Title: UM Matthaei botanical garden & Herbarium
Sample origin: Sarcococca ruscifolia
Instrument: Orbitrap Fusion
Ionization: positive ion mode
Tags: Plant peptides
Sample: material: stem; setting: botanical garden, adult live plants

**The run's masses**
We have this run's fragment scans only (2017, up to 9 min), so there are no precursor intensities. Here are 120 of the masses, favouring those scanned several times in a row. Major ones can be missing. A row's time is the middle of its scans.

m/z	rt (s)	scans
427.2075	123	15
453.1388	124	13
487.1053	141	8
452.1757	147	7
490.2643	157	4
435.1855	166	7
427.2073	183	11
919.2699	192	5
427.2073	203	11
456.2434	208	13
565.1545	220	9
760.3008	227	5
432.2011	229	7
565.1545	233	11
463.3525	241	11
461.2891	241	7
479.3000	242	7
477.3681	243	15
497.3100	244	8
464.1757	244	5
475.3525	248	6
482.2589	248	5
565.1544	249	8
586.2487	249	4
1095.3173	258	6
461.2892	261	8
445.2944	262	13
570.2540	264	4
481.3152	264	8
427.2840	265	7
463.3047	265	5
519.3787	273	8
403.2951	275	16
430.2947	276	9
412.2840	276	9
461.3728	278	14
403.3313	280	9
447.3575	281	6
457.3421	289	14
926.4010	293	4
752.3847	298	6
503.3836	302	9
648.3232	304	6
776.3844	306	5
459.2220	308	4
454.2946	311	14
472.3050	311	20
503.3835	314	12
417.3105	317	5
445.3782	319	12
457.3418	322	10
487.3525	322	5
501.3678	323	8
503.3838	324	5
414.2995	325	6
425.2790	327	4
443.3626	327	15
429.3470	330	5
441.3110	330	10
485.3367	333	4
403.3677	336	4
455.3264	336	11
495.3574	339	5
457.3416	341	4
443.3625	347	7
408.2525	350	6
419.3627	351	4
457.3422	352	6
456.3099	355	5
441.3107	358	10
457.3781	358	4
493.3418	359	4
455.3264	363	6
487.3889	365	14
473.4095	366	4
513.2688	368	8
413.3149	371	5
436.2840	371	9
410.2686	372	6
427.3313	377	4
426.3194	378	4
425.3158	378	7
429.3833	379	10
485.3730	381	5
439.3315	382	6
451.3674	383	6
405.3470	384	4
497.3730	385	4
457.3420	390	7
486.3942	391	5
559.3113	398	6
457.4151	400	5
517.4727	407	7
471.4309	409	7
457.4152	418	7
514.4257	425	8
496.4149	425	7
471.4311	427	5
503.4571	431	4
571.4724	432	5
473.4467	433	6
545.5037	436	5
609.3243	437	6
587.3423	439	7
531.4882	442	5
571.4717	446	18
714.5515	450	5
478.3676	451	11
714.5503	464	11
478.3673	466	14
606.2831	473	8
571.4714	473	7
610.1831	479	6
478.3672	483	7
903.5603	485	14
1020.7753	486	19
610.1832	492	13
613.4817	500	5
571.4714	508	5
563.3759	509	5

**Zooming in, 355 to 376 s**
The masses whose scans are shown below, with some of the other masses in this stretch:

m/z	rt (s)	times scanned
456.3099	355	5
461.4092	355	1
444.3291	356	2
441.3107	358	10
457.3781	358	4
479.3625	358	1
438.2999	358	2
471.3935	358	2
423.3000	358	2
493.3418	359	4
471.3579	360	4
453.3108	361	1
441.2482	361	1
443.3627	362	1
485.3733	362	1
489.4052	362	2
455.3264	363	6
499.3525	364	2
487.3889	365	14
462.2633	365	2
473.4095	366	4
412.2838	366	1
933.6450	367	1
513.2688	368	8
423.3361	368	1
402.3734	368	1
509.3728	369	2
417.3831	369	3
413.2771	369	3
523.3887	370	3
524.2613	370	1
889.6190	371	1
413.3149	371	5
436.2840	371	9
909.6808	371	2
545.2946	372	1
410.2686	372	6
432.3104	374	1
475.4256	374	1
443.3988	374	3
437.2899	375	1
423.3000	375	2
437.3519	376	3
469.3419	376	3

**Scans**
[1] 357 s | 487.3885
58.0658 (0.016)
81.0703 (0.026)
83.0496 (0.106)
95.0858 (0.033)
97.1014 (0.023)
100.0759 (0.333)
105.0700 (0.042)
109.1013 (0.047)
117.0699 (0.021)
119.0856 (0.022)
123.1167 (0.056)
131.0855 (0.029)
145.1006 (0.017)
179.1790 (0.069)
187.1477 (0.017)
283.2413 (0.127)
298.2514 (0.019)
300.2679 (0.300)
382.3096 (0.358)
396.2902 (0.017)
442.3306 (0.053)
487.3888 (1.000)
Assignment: [M+H]+ of C30H50N2O3; a weak lead is CC(=O)OC1CC2(C)C(CCC3C2CCC2(C)C3CCC2C(C)N(C)C)CC1NC(=O)C=C(C)C or something close to it. Likely class: Steroids and steroid derivatives.
Assigned peaks:
- 58.0658 = C3H8N+
- 81.0703 = C6H9+
- 83.0496 = C5H7O+
- 95.0858 = C7H11+
- 97.1014 = C7H13+
- 100.0759 = C5H10NO+
- 105.0700 = C8H9+
- 109.1013 = C8H13+
- 117.0699 = C9H9+
- 119.0856 = C9H11+
- 123.1167 = C9H15+
- 131.0855 = C10H11+
- 145.1006 = C11H13+
- 179.1790 = C13H23+
- 187.1477 = C14H19+
- 283.2413 = C21H31+
- 300.2679 = C21H34N+
- 382.3096 = C26H40NO+
- 442.3306 = C28H44NO3+
- 487.3888 = C30H51N2O3+ precursor

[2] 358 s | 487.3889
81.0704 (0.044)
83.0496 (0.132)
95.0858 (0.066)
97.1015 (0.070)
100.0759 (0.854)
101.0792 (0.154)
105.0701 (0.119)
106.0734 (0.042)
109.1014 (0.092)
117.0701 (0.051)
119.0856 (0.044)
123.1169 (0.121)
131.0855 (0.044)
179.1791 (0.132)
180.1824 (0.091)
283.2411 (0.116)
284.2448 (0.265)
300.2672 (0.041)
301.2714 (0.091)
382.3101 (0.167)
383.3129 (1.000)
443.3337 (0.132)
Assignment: Ion formula probably C30H51N2O3+.
Ranked candidates for C30H50N2O3 [M+H]+:
- CC(=O)OC1C(NC(=O)C=C(C)C)CCC2(C)C3CCC4(C)C(CCC4C(C)N(C)C)C3CCC12 (0.25)
- CC=C(C)C(=O)NC1CCC2(C)C3CCC4(C)C(CCC4C(C)N(C)C)C3CCC2C1OC(C)=O (0.16)
- CC(=O)OC1CC2(C)C(CCC3C2CCC2(C)C3CCC2C(C)N(C)C)CC1NC(=O)C=C(C)C (0.06)
- CC(=O)OC1CC2C3CCC4CC(NC(=O)C=C(C)C)CCC4(C)C3CCC2(C)C1C(C)N(C)C (0.05)
- not listed (0.48)
Assigned peaks:
- 81.0704 = C6H9+
- 83.0496 = C5H7O+
- 95.0858 = C7H11+
- 97.1015 = C7H13+
- 100.0759 = C5H10NO+
- 105.0701 = C8H9+
- 109.1014 = C8H13+
- 117.0701 = C9H9+
- 119.0856 = C9H11+
- 123.1169 = C9H15+
- 131.0855 = C10H11+
- 179.1791 = C13H23+
- 283.2411 = C21H31+
- 382.3101 = C26H40NO+

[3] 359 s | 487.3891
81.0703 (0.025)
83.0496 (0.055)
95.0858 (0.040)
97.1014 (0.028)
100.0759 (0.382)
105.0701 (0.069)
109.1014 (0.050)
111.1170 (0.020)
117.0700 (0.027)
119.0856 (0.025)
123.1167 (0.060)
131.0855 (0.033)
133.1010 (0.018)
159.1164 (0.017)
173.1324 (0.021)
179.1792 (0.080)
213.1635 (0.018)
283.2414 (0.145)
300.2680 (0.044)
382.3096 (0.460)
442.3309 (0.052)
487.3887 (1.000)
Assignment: [M+H]+ of C30H50N2O3; a weak lead is CC(=O)OC1CC2(C)C(CCC3C2CCC2(C)C3CCC2C(C)N(C)C)CC1NC(=O)C=C(C)C or something close to it. Likely class: Steroids and steroid derivatives.
Assigned peaks:
- 81.0703 = C6H9+
- 83.0496 = C5H7O+
- 95.0858 = C7H11+
- 97.1014 = C7H13+
- 100.0759 = C5H10NO+
- 105.0701 = C8H9+
- 109.1014 = C8H13+
- 111.1170 = C8H15+
- 117.0700 = C9H9+
- 119.0856 = C9H11+
- 123.1167 = C9H15+
- 131.0855 = C10H11+
- 173.1324 = C13H17+
- 179.1792 = C13H23+
- 283.2414 = C21H31+
- 300.2680 = C21H34N+
- 382.3096 = C26H40NO+
- 442.3309 = C28H44NO3+
- 487.3887 = C30H51N2O3+ precursor

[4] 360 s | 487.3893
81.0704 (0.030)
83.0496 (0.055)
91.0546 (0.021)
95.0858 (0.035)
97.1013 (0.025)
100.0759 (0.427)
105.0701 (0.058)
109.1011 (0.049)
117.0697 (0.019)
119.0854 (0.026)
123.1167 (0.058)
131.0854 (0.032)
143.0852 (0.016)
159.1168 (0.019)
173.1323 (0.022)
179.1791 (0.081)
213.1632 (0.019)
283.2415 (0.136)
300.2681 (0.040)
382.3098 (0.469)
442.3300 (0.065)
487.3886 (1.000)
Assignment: [M+H]+ of C30H50N2O3; a weak lead is CC(=O)OC1CC2(C)C(CCC3C2CCC2(C)C3CCC2C(C)N(C)C)CC1NC(=O)C=C(C)C or something close to it. Likely class: Steroids and steroid derivatives.
Assigned peaks:
- 81.0704 = C6H9+
- 83.0496 = C5H7O+
- 91.0546 = C7H7+
- 95.0858 = C7H11+
- 97.1013 = C7H13+
- 100.0759 = C5H10NO+
- 105.0701 = C8H9+
- 109.1011 = C8H13+
- 117.0697 = C9H9+
- 119.0854 = C9H11+
- 123.1167 = C9H15+
- 131.0854 = C10H11+
- 159.1168 = C12H15+
- 173.1323 = C13H17+
- 179.1791 = C13H23+
- 213.1632 = C16H21+
- 283.2415 = C21H31+
- 300.2681 = C21H34N+
- 382.3098 = C26H40NO+
- 487.3886 = C30H51N2O3+ precursor

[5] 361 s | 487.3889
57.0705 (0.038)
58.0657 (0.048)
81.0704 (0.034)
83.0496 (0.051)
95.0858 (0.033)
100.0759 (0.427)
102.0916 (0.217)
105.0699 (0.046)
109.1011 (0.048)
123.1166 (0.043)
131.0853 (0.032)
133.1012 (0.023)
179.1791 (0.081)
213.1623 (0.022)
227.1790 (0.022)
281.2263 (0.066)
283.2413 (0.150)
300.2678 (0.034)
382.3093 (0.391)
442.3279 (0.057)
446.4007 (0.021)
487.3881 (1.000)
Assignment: C30H51N2O3+; most likely C30H50N2O3 as [M+H]+. No structure assigned. Likely class: Steroids and steroid derivatives.
Assigned peaks:
- 57.0705 = C4H9+
- 58.0657 = C3H8N+
- 81.0704 = C6H9+
- 83.0496 = C5H7O+
- 95.0858 = C7H11+
- 100.0759 = C5H10NO+
- 102.0916 = C5H12NO+
- 105.0699 = C8H9+
- 109.1011 = C8H13+
- 123.1166 = C9H15+
- 131.0853 = C10H11+
- 133.1012 = C10H13+
- 179.1791 = C13H23+
- 227.1790 = C17H23+
- 281.2263 = C21H29+
- 283.2413 = C21H31+
- 300.2678 = C21H34N+
- 382.3093 = C26H40NO+
- 487.3881 = C30H51N2O3+ precursor

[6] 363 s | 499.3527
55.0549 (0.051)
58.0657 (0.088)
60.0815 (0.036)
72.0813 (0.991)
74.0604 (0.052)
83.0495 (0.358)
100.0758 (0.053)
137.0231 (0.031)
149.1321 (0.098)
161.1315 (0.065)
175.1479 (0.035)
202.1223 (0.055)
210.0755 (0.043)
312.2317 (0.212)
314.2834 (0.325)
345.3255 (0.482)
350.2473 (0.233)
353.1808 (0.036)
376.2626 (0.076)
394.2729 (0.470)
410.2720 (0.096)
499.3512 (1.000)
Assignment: Ion formula probably C30H47N2O4+.
Assigned peaks:
- 55.0549 = C4H7+
- 58.0657 = C3H8N+
- 72.0813 = C4H10N+
- 74.0604 = C3H8NO+
- 83.0495 = C5H7O+
- 100.0758 = C5H10NO+
- 149.1321 = C11H17+
- 161.1315 = C12H17+
- 202.1223 = C13H16NO+
- 210.0755 = C10H12NO4+
- 312.2317 = C21H30NO+
- 314.2834 = C22H36N+
- 345.3255 = C23H41N2+
- 350.2473 = C24H32NO+
- 394.2729 = C26H36NO2+
- 499.3512 = C30H47N2O4+ precursor

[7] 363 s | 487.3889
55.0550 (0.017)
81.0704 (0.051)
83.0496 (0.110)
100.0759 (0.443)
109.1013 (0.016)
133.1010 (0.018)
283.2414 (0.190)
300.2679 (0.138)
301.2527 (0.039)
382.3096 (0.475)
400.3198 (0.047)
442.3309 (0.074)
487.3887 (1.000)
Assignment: [M+H]+ of C30H50N2O3; a weak lead is CC(=O)OC1CC2(C)C(CCC3C2CCC2(C)C3CCC2C(C)N(C)C)CC1NC(=O)C=C(C)C or something close to it.
Assigned peaks:
- 81.0704 = C6H9+
- 83.0496 = C5H7O+
- 100.0759 = C5H10NO+
- 283.2414 = C21H31+
- 300.2679 = C21H34N+
- 301.2527 = C21H33O+
- 382.3096 = C26H40NO+
- 400.3198 = C26H42NO2+
- 442.3309 = C28H44NO3+
- 487.3887 = C30H51N2O3+ precursor

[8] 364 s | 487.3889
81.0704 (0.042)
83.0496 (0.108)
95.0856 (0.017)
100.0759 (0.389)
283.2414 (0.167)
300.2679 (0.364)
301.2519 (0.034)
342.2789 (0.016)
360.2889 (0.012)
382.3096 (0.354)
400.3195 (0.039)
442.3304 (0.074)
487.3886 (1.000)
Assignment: [M+H]+ of C30H50N2O3; a weak lead is CC(=O)OC1CC2(C)C(CCC3C2CCC2(C)C3CCC2C(C)N(C)C)CC1NC(=O)C=C(C)C or something close to it. Likely class: Steroids and steroid derivatives.
Assigned peaks:
- 81.0704 = C6H9+
- 83.0496 = C5H7O+
- 95.0856 = C7H11+
- 100.0759 = C5H10NO+
- 283.2414 = C21H31+
- 300.2679 = C21H34N+
- 301.2519 = C21H33O+
- 342.2789 = C23H36NO+
- 382.3096 = C26H40NO+
- 442.3304 = C28H44NO3+
- 487.3886 = C30H51N2O3+ precursor

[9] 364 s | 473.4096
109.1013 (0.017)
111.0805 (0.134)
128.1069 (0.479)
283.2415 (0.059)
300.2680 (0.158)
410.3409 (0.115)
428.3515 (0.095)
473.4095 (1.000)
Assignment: C30H53N2O2+; most likely C30H52N2O2 as [M+H]+. No structure assigned.
Ranked candidates for C30H52N2O2 [M+H]+:
- CC(=CC(=O)NC1CCC2(C)C(CCC3C2CCC2(C)C3CCC2C(C)N(C)C)C1O)C(C)C (in silico) (0.10)
- not listed (0.90)
Assigned peaks:
- 111.0805 = C7H11O+
- 128.1069 = C7H14NO+
- 283.2415 = C21H31+
- 300.2680 = C21H34N+
- 410.3409 = C28H44NO+
- 428.3515 = C28H46NO2+
- 473.4095 = C30H53N2O2+ precursor

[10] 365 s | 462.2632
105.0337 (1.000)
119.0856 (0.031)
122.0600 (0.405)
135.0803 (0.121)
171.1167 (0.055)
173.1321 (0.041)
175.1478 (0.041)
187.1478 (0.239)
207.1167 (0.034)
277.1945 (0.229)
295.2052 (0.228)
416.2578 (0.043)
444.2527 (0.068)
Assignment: Ion formula C29H36NO4+; adduct and structure open.
Assigned peaks:
- 105.0337 = C7H5O+
- 122.0600 = C7H8NO+
- 135.0803 = C9H11O+
- 171.1167 = C13H15+
- 173.1321 = C13H17+
- 175.1478 = C13H19+
- 187.1478 = C14H19+
- 277.1945 = C21H25+
- 295.2052 = C21H27O+
- 416.2578 = C28H34NO2+
- 444.2527 = C29H34NO3+

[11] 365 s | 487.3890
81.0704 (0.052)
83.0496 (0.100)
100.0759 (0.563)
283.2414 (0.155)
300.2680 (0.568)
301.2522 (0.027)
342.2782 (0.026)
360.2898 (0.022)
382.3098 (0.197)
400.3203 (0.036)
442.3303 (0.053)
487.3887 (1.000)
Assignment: [M+H]+ of C30H50N2O3; a weak lead is CC(=O)OC1CC2(C)C(CCC3C2CCC2(C)C3CCC2C(C)N(C)C)CC1NC(=O)C=C(C)C or something close to it. Likely class: Steroids and steroid derivatives.
Assigned peaks:
- 81.0704 = C6H9+
- 83.0496 = C5H7O+
- 100.0759 = C5H10NO+
- 283.2414 = C21H31+
- 300.2680 = C21H34N+
- 301.2522 = C21H33O+
- 342.2782 = C23H36NO+
- 382.3098 = C26H40NO+
- 400.3203 = C26H42NO2+
- 442.3303 = C28H44NO3+
- 487.3887 = C30H51N2O3+ precursor

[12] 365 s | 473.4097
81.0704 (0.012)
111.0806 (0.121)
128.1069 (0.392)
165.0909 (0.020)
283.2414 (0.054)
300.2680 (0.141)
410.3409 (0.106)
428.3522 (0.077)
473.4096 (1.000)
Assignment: C30H53N2O2+; most likely C30H52N2O2 as [M+H]+. No structure assigned. Likely class: Steroids and steroid derivatives.
Ranked candidates for C30H52N2O2 [M+H]+:
- CC(=CC(=O)NC1CCC2(C)C(CCC3C2CCC2(C)C3CCC2C(C)N(C)C)C1O)C(C)C (in silico) (0.10)
- not listed (0.90)
Assigned peaks:
- 111.0806 = C7H11O+
- 128.1069 = C7H14NO+
- 165.0909 = C10H13O2+
- 283.2414 = C21H31+
- 300.2680 = C21H34N+
- 410.3409 = C28H44NO+
- 428.3522 = C28H46NO2+
- 473.4096 = C30H53N2O2+ precursor

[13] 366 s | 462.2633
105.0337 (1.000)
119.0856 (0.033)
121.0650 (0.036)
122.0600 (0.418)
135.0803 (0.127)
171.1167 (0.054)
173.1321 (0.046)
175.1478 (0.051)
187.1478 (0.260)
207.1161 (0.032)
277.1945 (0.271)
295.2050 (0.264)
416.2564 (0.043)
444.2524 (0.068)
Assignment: Ion formula C29H36NO4+; adduct and structure open.
Assigned peaks:
- 105.0337 = C7H5O+
- 122.0600 = C7H8NO+
- 135.0803 = C9H11O+
- 171.1167 = C13H15+
- 173.1321 = C13H17+
- 175.1478 = C13H19+
- 187.1478 = C14H19+
- 277.1945 = C21H25+
- 295.2050 = C21H27O+
- 444.2524 = C29H34NO3+

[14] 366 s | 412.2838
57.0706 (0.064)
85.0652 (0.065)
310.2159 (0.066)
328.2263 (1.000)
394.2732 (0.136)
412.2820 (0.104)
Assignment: Ion formula probably C26H38NO3+.
Assigned peaks:
- 57.0706 = C4H9+
- 85.0652 = C5H9O+
- 310.2159 = C21H28NO+
- 328.2263 = C21H30NO2+
- 394.2732 = C26H36NO2+
- 412.2820 = C26H38NO3+ precursor

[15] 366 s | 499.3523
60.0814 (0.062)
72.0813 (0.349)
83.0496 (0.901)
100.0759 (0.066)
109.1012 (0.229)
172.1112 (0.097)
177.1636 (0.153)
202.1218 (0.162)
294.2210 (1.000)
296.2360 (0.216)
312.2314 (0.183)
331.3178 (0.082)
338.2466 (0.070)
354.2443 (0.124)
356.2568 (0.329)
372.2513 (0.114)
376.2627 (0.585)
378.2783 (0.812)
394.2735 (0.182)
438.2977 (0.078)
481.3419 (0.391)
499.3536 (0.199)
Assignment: Ion formula probably C30H47N2O4+. Likely class: Steroids and steroid derivatives.
Assigned peaks:
- 60.0814 = C3H10N+
- 72.0813 = C4H10N+
- 83.0496 = C5H7O+
- 100.0759 = C5H10NO+
- 109.1012 = C8H13+
- 172.1112 = C12H14N+
- 177.1636 = C13H21+
- 202.1218 = C13H16NO+
- 294.2210 = C21H28N+
- 312.2314 = C21H30NO+
- 378.2783 = C26H36NO+
- 394.2735 = C26H36NO2+
- 481.3419 = C30H45N2O3+
- 499.3536 = C30H47N2O4+ precursor

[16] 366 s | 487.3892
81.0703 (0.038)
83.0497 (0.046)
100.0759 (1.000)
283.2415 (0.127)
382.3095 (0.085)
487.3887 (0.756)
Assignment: [M+H]+ of C30H50N2O3; a weak lead is CC(=O)OC1C(NC(=O)C=C(C)C)CCC2(C)C3CCC4(C)C(CCC4C(C)N(C)C)C3CCC12 or something close to it. Likely class: Steroids and steroid derivatives.
Ranked candidates for C30H50N2O3 [M+H]+:
- CC(=O)OC1C(NC(=O)C=C(C)C)CCC2(C)C3CCC4(C)C(CCC4C(C)N(C)C)C3CCC12 (0.13)
- CC(=O)OC1CC2(C)C(CCC3C2CCC2(C)C3CCC2C(C)N(C)C)CC1NC(=O)C=C(C)C (0.06)
- CC=C(C)C(=O)NC1CCC2(C)C3CCC4(C)C(CCC4C(C)N(C)C)C3CCC2C1OC(C)=O (0.04)
- CC(=O)OC1CC2C3CCC4CC(NC(=O)C=C(C)C)CCC4(C)C3CCC2(C)C1C(C)N(C)C (0.04)
- not listed (0.73)
Assigned peaks:
- 83.0497 = C5H7O+
- 100.0759 = C5H10NO+
- 283.2415 = C21H31+
- 382.3095 = C26H40NO+
- 487.3887 = C30H51N2O3+ precursor

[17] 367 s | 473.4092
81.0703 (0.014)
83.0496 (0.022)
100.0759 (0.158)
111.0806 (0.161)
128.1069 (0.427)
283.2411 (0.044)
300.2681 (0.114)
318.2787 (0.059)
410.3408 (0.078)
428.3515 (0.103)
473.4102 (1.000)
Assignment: C30H53N2O2+; most likely C30H52N2O2 as [M+H]+. No structure assigned. Likely class: Steroids and steroid derivatives.
Ranked candidates for C30H52N2O2 [M+H]+:
- CC(=CC(=O)NC1CCC2(C)C(CCC3C2CCC2(C)C3CCC2C(C)N(C)C)C1O)C(C)C (in silico) (0.10)
- not listed (0.90)
Assigned peaks:
- 83.0496 = C5H7O+
- 100.0759 = C5H10NO+
- 111.0806 = C7H11O+
- 128.1069 = C7H14NO+
- 283.2411 = C21H31+
- 300.2681 = C21H34N+
- 318.2787 = C21H36NO+
- 410.3408 = C28H44NO+
- 428.3515 = C28H46NO2+
- 473.4102 = C30H53N2O2+ precursor

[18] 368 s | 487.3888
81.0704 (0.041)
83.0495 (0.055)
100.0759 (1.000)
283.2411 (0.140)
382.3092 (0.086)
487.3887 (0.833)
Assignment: Ion formula C30H51N2O3+; adduct and structure open. Likely class: Steroids and steroid derivatives.
Assigned peaks:
- 81.0704 = C6H9+
- 83.0495 = C5H7O+
- 100.0759 = C5H10NO+
- 283.2411 = C21H31+
- 382.3092 = C26H40NO+
- 487.3887 = C30H51N2O3+ precursor

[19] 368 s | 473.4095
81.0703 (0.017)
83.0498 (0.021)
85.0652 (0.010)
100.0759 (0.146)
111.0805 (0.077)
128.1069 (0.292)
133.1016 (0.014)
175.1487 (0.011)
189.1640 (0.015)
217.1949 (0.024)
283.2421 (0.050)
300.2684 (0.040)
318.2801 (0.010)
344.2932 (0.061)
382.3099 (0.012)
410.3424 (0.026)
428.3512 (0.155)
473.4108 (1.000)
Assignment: C30H53N2O2+; most likely C30H52N2O2 as [M+H]+. No structure assigned.
Ranked candidates for C30H52N2O2 [M+H]+:
- CC(=CC(=O)NC1CCC2(C)C(CCC3C2CCC2(C)C3CCC2C(C)N(C)C)C1O)C(C)C (in silico) (0.10)
- not listed (0.90)
Assigned peaks:
- 81.0703 = C6H9+
- 83.0498 = C5H7O+
- 100.0759 = C5H10NO+
- 111.0805 = C7H11O+
- 128.1069 = C7H14NO+
- 133.1016 = C10H13+
- 189.1640 = C14H21+
- 217.1949 = C16H25+
- 283.2421 = C21H31+
- 300.2684 = C21H34N+
- 410.3424 = C28H44NO+
- 428.3512 = C28H46NO2+
- 473.4108 = C30H53N2O2+ precursor

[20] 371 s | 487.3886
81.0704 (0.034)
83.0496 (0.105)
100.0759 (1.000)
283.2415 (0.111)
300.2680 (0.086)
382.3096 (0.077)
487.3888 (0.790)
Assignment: Ion formula C30H51N2O3+; adduct and structure open. Likely class: Steroids and steroid derivatives.
Assigned peaks:
- 83.0496 = C5H7O+
- 100.0759 = C5H10NO+
- 283.2415 = C21H31+
- 300.2680 = C21H34N+
- 382.3096 = C26H40NO+
- 487.3888 = C30H51N2O3+ precursor

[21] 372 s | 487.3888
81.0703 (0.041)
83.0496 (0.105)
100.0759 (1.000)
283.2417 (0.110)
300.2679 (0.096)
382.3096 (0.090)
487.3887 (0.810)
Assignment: Ion formula C30H51N2O3+; adduct and structure open. Likely class: Steroids and steroid derivatives.
Assigned peaks:
- 81.0703 = C6H9+
- 83.0496 = C5H7O+
- 100.0759 = C5H10NO+
- 283.2417 = C21H31+
- 300.2679 = C21H34N+
- 382.3096 = C26H40NO+
- 487.3887 = C30H51N2O3+ precursor

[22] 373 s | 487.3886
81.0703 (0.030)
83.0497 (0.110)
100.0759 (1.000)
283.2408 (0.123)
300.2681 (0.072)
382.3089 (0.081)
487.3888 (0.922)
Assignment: [M+H]+ of C30H50N2O3; a weak lead is CC(=O)OC1C(NC(=O)C=C(C)C)CCC2(C)C3CCC4(C)C(CCC4C(C)N(C)C)C3CCC12 or something close to it. Likely class: Steroids and steroid derivatives.
Ranked candidates for C30H50N2O3 [M+H]+:
- CC(=O)OC1C(NC(=O)C=C(C)C)CCC2(C)C3CCC4(C)C(CCC4C(C)N(C)C)C3CCC12 (0.13)
- CC(=O)OC1CC2(C)C(CCC3C2CCC2(C)C3CCC2C(C)N(C)C)CC1NC(=O)C=C(C)C (0.06)
- CC=C(C)C(=O)NC1CCC2(C)C3CCC4(C)C(CCC4C(C)N(C)C)C3CCC2C1OC(C)=O (0.04)
- CC(=O)OC1CC2C3CCC4CC(NC(=O)C=C(C)C)CCC4(C)C3CCC2(C)C1C(C)N(C)C (0.04)
- not listed (0.73)
Assigned peaks:
- 83.0497 = C5H7O+
- 100.0759 = C5H10NO+
- 300.2681 = C21H34N+
- 487.3888 = C30H51N2O3+ precursor

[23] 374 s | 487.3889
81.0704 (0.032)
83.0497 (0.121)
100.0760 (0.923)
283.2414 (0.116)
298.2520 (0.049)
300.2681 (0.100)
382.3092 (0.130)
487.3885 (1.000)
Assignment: [M+H]+ of C30H50N2O3; a weak lead is CC(=O)OC1C(NC(=O)C=C(C)C)CCC2(C)C3CCC4(C)C(CCC4C(C)N(C)C)C3CCC12 or something close to it. Likely class: Steroids and steroid derivatives.
Ranked candidates for C30H50N2O3 [M+H]+:
- CC(=O)OC1C(NC(=O)C=C(C)C)CCC2(C)C3CCC4(C)C(CCC4C(C)N(C)C)C3CCC12 (0.13)
- CC(=O)OC1CC2(C)C(CCC3C2CCC2(C)C3CCC2C(C)N(C)C)CC1NC(=O)C=C(C)C (0.06)
- CC=C(C)C(=O)NC1CCC2(C)C3CCC4(C)C(CCC4C(C)N(C)C)C3CCC2C1OC(C)=O (0.04)
- CC(=O)OC1CC2C3CCC4CC(NC(=O)C=C(C)C)CCC4(C)C3CCC2(C)C1C(C)N(C)C (0.04)
- not listed (0.73)
Assigned peaks:
- 83.0497 = C5H7O+
- 100.0760 = C5H10NO+
- 283.2414 = C21H31+
- 298.2520 = C21H32N+
- 300.2681 = C21H34N+
- 382.3092 = C26H40NO+
- 487.3885 = C30H51N2O3+ precursor

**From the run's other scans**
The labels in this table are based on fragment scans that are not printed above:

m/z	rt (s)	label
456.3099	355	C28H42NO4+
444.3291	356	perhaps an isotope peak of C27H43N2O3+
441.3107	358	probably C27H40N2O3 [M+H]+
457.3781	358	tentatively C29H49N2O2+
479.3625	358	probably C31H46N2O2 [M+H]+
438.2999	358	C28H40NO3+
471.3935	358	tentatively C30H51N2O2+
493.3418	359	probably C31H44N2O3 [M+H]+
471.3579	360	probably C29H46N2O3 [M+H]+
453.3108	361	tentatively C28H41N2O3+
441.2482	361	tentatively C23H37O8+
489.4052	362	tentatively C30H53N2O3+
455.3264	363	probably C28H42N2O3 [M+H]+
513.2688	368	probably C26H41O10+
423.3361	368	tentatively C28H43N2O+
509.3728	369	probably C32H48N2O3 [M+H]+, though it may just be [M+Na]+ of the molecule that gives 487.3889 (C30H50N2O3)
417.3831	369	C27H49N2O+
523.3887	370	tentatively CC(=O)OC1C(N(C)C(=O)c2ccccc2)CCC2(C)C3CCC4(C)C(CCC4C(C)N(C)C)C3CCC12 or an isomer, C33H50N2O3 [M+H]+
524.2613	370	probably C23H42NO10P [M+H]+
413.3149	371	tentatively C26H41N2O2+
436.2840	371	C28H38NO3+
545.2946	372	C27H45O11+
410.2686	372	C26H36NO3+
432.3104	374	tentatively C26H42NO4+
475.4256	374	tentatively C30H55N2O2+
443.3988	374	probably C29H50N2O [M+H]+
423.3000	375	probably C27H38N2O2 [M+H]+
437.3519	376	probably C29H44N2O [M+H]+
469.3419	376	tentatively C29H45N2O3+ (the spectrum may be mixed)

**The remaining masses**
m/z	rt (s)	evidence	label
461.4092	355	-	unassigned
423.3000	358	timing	probably [M+H-H2O]+ of the molecule that gives 441.3107 (C27H40N2O3)
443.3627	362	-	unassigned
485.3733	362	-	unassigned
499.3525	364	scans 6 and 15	tentatively C30H47N2O4+
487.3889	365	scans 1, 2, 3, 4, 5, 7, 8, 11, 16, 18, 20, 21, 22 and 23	tentatively CC(=O)OC1CC2(C)C(CCC3C2CCC2(C)C3CCC2C(C)N(C)C)CC1NC(=O)C=C(C)C or an isomer, C30H50N2O3 [M+H]+
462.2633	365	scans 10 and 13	C29H36NO4+
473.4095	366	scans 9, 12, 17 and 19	probably C30H52N2O2 [M+H]+
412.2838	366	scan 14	tentatively C26H38NO3+
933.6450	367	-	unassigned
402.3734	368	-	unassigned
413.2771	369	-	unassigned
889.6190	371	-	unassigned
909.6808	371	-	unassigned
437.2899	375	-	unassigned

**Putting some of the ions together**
- At 358 s, 2 masses probably come from one molecule, C27H40N2O3: 441.3107 [M+H]+ and 423.3000 [M+H-H2O]+.